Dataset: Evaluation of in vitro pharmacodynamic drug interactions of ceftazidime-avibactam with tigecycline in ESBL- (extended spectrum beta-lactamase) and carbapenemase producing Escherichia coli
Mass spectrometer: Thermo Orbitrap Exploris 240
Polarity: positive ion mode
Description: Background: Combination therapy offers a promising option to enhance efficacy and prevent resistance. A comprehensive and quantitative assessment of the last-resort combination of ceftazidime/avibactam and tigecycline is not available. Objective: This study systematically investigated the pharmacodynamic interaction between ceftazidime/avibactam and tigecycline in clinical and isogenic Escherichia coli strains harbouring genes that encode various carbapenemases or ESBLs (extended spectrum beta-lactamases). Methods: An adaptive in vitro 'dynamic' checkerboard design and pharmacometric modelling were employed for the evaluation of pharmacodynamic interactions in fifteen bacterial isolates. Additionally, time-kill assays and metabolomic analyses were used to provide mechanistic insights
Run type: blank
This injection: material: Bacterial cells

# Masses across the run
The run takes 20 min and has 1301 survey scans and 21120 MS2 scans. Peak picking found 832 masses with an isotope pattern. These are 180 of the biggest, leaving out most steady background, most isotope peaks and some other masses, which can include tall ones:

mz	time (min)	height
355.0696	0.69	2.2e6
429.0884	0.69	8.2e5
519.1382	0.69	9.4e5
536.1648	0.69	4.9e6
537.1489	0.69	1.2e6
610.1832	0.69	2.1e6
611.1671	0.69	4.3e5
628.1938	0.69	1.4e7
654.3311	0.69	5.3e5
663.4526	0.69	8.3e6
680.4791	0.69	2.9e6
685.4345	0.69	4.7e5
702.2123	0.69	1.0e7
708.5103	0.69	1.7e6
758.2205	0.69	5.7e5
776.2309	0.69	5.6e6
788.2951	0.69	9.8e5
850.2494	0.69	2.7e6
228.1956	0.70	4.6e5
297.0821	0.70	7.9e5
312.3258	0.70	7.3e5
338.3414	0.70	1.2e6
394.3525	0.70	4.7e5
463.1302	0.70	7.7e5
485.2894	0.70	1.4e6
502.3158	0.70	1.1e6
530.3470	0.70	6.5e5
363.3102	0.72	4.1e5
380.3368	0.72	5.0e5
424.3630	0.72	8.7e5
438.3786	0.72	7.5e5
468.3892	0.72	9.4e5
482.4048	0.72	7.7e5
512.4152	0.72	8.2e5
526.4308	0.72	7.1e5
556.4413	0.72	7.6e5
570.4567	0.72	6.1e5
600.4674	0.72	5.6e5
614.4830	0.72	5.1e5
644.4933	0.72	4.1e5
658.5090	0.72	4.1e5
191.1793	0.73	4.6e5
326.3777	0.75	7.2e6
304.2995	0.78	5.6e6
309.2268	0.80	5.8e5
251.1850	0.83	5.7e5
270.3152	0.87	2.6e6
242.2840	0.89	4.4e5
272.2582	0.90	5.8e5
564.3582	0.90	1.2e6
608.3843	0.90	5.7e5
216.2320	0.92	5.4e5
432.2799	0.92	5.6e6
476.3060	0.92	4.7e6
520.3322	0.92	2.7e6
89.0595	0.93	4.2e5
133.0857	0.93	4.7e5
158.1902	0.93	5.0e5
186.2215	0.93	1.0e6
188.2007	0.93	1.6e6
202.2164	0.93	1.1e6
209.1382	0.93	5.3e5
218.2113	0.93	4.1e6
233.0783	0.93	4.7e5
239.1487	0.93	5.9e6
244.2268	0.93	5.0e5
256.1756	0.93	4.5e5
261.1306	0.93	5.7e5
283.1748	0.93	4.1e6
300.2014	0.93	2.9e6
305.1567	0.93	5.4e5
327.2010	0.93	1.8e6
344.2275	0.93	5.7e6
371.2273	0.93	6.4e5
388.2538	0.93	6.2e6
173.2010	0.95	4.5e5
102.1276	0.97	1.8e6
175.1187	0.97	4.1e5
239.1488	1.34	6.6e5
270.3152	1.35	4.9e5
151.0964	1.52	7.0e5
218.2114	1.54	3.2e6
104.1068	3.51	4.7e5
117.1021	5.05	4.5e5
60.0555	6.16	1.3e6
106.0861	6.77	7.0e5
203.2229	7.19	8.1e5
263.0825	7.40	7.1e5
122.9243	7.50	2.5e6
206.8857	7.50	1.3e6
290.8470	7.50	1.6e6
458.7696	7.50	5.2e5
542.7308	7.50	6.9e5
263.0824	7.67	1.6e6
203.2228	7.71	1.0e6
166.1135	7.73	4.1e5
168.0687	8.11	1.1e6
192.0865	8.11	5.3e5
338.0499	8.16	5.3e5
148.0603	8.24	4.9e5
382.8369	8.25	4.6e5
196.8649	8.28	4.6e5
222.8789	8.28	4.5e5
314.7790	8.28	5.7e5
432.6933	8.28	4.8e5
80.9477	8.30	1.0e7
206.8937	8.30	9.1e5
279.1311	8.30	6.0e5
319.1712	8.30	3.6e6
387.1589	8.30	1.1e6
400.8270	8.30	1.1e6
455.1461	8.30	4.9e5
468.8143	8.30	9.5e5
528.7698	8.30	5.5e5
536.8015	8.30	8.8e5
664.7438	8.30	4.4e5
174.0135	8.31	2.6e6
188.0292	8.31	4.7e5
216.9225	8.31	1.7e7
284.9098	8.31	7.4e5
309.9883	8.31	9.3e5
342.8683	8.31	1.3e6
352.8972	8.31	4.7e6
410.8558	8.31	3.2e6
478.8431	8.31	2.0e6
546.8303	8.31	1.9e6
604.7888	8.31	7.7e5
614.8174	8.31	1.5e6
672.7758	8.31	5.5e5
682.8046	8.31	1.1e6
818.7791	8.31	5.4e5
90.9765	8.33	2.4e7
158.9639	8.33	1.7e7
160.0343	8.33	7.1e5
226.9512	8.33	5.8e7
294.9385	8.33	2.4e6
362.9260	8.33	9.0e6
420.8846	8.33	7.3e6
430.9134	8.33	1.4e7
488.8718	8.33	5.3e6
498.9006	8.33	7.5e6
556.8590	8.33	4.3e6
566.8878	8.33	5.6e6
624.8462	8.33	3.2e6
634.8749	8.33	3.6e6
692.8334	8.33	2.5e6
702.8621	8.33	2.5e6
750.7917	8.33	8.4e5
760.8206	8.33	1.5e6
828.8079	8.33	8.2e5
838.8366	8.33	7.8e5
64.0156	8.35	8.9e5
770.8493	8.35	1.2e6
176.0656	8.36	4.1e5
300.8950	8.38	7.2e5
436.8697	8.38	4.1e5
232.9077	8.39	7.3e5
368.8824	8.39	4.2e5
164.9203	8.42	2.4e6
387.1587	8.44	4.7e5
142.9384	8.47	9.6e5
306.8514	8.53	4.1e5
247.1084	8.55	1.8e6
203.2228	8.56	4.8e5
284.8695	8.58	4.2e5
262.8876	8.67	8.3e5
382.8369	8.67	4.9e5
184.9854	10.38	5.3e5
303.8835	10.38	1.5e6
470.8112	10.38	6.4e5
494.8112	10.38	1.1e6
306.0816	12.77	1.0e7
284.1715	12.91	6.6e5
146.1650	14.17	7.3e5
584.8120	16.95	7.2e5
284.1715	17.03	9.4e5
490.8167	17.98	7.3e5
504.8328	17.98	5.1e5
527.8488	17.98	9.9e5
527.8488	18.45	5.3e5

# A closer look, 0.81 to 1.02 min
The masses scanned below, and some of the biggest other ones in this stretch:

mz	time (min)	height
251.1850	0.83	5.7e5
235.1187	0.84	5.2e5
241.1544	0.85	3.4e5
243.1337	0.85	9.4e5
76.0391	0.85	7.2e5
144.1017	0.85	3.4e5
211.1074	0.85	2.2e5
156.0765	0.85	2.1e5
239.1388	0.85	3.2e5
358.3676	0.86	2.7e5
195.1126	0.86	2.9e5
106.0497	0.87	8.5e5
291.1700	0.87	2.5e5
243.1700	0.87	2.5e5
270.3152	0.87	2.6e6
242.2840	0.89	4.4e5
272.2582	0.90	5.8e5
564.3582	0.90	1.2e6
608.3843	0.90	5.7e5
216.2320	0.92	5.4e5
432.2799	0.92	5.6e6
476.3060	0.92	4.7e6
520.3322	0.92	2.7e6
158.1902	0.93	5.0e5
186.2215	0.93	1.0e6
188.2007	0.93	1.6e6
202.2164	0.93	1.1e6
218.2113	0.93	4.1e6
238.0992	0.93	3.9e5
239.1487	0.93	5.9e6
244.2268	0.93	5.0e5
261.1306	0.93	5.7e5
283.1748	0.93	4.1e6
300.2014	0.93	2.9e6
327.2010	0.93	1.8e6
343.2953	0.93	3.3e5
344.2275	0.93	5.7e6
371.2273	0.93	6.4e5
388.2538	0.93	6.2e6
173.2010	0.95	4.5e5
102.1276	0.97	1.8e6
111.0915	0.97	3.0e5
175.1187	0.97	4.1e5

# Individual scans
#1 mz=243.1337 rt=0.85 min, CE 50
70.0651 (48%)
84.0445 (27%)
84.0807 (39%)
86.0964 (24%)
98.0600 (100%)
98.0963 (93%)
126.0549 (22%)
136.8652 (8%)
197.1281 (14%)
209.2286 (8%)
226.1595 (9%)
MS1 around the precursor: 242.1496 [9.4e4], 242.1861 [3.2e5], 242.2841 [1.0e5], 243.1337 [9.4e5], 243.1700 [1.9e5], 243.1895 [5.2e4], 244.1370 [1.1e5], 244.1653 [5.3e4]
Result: Composition C11H19N2O4+; not identified further.
Annotated peaks:
70.0651 C4H8N+
84.0445 C4H6NO+
84.0807 C5H10N+
86.0964 C5H12N+
98.0600 C5H8NO+
98.0963 C6H12N+
126.0549 C6H8NO2+
197.1281 C10H17N2O2+ (CH2O2 lost)

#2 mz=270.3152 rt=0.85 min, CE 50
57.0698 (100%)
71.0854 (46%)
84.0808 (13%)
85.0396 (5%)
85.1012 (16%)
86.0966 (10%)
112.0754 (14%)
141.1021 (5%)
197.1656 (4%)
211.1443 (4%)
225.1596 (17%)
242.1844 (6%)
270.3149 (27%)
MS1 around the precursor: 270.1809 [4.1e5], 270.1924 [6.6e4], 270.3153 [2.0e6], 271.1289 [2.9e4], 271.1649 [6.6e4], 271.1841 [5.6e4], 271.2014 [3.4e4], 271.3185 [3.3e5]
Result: Composition C18H40N+; not identified further.
Annotated peaks:
57.0698 C4H9+
71.0854 C5H11+
85.1012 C6H13+
86.0966 C5H12N+
270.3149 C18H40N+ (precursor)

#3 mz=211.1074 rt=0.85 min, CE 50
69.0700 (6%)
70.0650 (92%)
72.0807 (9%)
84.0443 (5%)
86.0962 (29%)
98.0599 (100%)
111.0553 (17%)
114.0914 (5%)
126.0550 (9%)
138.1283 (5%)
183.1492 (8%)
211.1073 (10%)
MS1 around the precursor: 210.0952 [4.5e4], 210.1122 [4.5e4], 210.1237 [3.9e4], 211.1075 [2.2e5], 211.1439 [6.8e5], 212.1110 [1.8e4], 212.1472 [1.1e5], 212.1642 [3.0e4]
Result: Composition C10H15N2O3+; not identified further.
Annotated peaks:
69.0700 C5H9+
70.0650 C4H8N+
72.0807 C4H10N+
84.0443 C4H6NO+
86.0962 C5H12N+
98.0599 C5H8NO+
111.0553 C5H7N2O+
114.0914 C6H12NO+ (C4H3NO2 lost)
126.0550 C6H8NO2+ (C4H7NO lost)
211.1073 C10H15N2O3+ (precursor)
Structure candidates for C10H14N2O3 [M+H]+, most likely first:
Cyclic-Pro-hyp, O=C1C2CC(O)CN2C(=O)C2CCCN12: 10%
not listed: 90%

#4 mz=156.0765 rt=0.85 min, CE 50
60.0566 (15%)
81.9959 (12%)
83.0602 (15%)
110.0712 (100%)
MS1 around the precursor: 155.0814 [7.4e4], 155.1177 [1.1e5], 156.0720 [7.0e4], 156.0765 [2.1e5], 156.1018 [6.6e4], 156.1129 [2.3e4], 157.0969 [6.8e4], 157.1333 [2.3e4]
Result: Ion C6H10N3O2+, likely [M+H]+ of C6H9N3O2; structure open.
Annotated peaks:
83.0602 C4H7N2+ (C2H3NO2 lost)
110.0712 C5H8N3+ (CH2O2 lost)
Structure candidates for C6H9N3O2 [M+H]+, most likely first:
histidine, NC(Cc1c[nH]cn1)C(=O)O: 45%
not listed: 55%

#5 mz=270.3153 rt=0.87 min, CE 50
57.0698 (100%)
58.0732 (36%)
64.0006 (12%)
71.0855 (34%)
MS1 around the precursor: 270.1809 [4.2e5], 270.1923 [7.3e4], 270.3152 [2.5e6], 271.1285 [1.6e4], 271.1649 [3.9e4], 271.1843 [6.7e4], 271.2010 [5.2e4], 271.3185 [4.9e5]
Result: Composition C18H40N+; not identified further. Likely class: Organonitrogen compounds.
Annotated peaks:
57.0698 C4H9+
71.0855 C5H11+

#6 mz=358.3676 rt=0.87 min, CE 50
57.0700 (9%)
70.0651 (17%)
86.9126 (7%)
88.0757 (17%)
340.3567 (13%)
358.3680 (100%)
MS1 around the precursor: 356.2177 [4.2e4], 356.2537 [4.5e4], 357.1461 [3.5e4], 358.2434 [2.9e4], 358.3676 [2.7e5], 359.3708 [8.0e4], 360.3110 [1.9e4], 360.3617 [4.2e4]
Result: Composition C22H48NO2+; not identified further.
Annotated peaks:
57.0700 C4H9+
70.0651 C4H8N+
88.0757 C4H10NO+
340.3567 C22H46NO+ (H2O lost)
358.3680 C22H48NO2+ (precursor)

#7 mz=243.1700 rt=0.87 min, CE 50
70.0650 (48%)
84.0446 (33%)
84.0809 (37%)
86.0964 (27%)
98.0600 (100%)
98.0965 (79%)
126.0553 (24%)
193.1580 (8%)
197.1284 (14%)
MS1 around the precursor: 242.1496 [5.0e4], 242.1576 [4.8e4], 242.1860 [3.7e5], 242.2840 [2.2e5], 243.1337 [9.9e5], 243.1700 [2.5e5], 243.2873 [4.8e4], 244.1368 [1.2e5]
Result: Composition C12H23N2O3+; not identified further.
Annotated peaks:
70.0650 C4H8N+
84.0446 C4H6NO+
84.0809 C5H10N+
86.0964 C5H12N+
98.0600 C5H8NO+
98.0965 C6H12N+
126.0553 C6H8NO2+
197.1284 C10H17N2O2+ (C2H6O lost)

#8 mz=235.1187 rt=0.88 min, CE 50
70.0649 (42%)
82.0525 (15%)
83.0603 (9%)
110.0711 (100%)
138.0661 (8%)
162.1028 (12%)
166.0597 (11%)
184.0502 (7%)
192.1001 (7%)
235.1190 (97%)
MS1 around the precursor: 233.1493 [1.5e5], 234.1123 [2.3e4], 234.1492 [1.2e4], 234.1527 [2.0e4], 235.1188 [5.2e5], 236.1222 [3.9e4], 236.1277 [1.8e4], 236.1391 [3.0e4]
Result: Putatively Cyclo(his-pro) (C11H14N4O2, [M+H]+): C(c1cnc[nH]1)C1NC(=O)C2CCCN2C1=O Isomers are not excluded. Belongs to Organic acids and derivatives / Carboxylic acids and derivatives.
Annotated peaks:
70.0649 C4H8N+
83.0603 C4H7N2+
110.0711 C5H8N3+
138.0661 C6H8N3O+ (C5H7NO lost)
162.1028 C9H12N3+ (C2H3NO2 lost)
235.1190 C11H15N4O2+ (precursor)

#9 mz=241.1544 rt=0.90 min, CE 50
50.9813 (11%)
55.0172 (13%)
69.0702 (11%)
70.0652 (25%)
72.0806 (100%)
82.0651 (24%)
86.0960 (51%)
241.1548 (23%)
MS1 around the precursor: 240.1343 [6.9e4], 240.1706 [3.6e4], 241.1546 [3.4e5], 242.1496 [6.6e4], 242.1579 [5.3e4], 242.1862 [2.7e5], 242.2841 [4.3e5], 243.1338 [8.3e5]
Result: Composition C12H21N2O3+; not identified further. Likely class: Carboxylic acids and derivatives.
Annotated peaks:
55.0172 C3H3O+
69.0702 C5H9+
70.0652 C4H8N+
72.0806 C4H10N+
82.0651 C5H8N+
86.0960 C5H12N+
241.1548 C12H21N2O3+ (precursor)

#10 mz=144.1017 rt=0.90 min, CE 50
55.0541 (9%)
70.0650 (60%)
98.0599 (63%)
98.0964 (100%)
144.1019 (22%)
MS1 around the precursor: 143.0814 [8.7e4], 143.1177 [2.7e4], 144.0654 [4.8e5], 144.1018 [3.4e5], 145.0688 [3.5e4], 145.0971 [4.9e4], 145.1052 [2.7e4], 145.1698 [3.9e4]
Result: Composition C7H14NO2+; not identified further. Likely class: Carboxylic acids and derivatives.
Annotated peaks:
55.0541 C4H7+ (C3H7NO2 lost)
70.0650 C4H8N+ (C3H6O2 lost)
98.0599 C5H8NO+ (C2H6O lost)
98.0964 C6H12N+ (CH2O2 lost)
144.1019 C7H14NO2+ (precursor)

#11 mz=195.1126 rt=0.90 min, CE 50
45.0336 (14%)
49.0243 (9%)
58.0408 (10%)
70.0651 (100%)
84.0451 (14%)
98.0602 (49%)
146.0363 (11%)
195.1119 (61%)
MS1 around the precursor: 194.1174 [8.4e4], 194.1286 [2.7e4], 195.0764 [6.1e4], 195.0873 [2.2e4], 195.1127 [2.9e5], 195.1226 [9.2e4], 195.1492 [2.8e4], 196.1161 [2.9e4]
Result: Composition C10H15N2O2+; not identified further.
Annotated peaks:
45.0336 C2H5O+
70.0651 C4H8N+
84.0451 C4H6NO+
98.0602 C5H8NO+ (C5H7NO lost)
195.1119 C10H15N2O2+ (precursor)

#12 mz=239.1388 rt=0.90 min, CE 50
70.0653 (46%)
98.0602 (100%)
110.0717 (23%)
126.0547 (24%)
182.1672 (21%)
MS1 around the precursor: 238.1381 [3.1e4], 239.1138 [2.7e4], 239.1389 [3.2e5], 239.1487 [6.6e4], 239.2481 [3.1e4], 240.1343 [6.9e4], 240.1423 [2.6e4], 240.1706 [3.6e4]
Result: Composition C12H19N2O3+; not identified further.
Annotated peaks:
70.0653 C4H8N+
98.0602 C5H8NO+
126.0547 C6H8NO2+

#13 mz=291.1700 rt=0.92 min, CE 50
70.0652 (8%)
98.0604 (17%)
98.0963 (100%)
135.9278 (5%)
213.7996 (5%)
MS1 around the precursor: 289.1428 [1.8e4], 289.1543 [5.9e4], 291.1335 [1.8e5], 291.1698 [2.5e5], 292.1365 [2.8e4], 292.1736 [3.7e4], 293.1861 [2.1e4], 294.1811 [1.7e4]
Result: Tentatively ethyl piperidinoacetylaminobenzoate, CCOC(=O)c1ccc(NC(=O)CN2CCCCC2)cc1 or a related isomer (C16H22N2O3, [M+H]+). Likely class: Benzene and substituted derivatives.
Annotated peaks:
70.0652 C4H8N+
98.0604 C5H8NO+
98.0963 C6H12N+
Structure candidates for C16H22N2O3 [M+H]+, most likely first:
ethyl piperidinoacetylaminobenzoate, CCOC(=O)c1ccc(NC(=O)CN2CCCCC2)cc1: 38%
CN1CCCCC1C(=O)NC(Cc1ccccc1)C(=O)O: 5%
not listed: 57%

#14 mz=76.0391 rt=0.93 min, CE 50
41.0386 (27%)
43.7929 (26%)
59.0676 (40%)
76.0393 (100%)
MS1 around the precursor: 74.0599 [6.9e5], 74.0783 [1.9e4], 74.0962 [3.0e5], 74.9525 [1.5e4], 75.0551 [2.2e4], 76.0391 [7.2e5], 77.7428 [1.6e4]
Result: Tentative composition C2H6NO2+. A better scan would help confirm this.

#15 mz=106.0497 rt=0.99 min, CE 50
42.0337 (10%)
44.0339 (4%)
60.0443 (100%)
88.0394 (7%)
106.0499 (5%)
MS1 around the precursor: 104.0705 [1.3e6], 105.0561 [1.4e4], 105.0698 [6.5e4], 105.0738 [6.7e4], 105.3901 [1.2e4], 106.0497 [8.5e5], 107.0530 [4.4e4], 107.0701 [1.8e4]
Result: Tentatively SERINE, NC(CO)C(=O)O or a related isomer (C3H7NO3, [M+H]+). Likely class: Carboxylic acids and derivatives.
Annotated peaks:
42.0337 C2H4N+ (CH2O2 + H2O lost)
60.0443 C2H6NO+ (CH2O2 lost)
88.0394 C3H6NO2+ (H2O lost)
106.0499 C3H8NO3+ (precursor)
Structure candidates for C3H7NO3 [M+H]+, most likely first:
SERINE, NC(CO)C(=O)O: 42%
not listed: 58%

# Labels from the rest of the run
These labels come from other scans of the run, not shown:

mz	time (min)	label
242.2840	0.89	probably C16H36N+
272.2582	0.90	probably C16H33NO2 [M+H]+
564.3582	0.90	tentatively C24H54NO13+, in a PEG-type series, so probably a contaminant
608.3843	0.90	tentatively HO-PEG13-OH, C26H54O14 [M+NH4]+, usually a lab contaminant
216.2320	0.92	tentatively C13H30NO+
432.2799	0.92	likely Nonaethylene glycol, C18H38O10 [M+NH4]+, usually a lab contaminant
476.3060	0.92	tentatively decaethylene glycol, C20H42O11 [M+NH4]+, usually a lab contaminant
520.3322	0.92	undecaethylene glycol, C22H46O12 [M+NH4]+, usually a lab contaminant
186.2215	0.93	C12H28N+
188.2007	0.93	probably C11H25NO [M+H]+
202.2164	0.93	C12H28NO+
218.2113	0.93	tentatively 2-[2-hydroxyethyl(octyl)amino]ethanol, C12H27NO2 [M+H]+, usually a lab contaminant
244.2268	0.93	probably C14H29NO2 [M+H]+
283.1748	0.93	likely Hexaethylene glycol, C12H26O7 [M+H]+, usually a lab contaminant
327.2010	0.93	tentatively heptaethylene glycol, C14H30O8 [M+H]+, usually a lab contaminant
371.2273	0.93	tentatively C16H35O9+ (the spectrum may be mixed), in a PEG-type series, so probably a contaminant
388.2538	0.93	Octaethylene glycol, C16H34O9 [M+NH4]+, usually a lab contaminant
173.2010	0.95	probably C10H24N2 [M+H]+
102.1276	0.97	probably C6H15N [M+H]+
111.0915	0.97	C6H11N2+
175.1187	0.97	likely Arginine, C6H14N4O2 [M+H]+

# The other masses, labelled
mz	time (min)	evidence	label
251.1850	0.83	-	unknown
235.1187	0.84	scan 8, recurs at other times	putatively Cyclo(his-pro), C11H14N4O2 [M+H]+ (perhaps background, or a peak's tail)
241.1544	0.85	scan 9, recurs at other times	C12H21N2O3+ (perhaps background, or a peak's tail)
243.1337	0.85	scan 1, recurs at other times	C11H19N2O4+ (perhaps background, or a peak's tail)
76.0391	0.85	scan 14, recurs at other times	tentatively C2H6NO2+ (perhaps background, or a peak's tail)
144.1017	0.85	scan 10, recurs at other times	C7H14NO2+ (perhaps background, or a peak's tail)
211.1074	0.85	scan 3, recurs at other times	C10H15N2O3+ (perhaps background, or a peak's tail)
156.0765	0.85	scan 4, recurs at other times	probably C6H9N3O2 [M+H]+ (perhaps background, or a peak's tail)
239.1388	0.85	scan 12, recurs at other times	C12H19N2O3+ (perhaps background, or a peak's tail)
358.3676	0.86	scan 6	C22H48NO2+
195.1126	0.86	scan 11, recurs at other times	C10H15N2O2+ (perhaps background, or a peak's tail)
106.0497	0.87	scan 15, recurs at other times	tentatively SERINE or an isomer, C3H7NO3 [M+H]+ (perhaps background, or a peak's tail)
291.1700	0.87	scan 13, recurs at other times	tentatively ethyl piperidinoacetylaminobenzoate or an isomer, C16H22N2O3 [M+H]+ (perhaps background, or a peak's tail)
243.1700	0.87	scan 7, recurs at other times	C12H23N2O3+ (perhaps background, or a peak's tail)
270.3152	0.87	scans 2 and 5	C18H40N+
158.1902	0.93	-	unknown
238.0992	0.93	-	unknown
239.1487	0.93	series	likely a PEG-type polymer or detergent, in a series 44.026 Da apart in neutral mass
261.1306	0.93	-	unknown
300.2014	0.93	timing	probably [M+NH4]+ of the molecule that gives 283.1748 (likely Hexaethylene glycol), usually a lab contaminant
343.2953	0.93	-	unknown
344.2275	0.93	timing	probably [M+NH4]+ of the molecule that gives 327.2010 (tentatively heptaethylene glycol), usually a lab contaminant

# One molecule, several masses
- At 0.93 min, 2 masses probably come from one molecule, likely Hexaethylene glycol (C12H26O7), usually a lab contaminant: 283.1748 [M+H]+ and 300.2014 [M+NH4]+.
- At 0.93 min, 2 masses probably come from one molecule, tentatively heptaethylene glycol (C14H30O8), usually a lab contaminant: 327.2010 [M+H]+ and 344.2275 [M+NH4]+.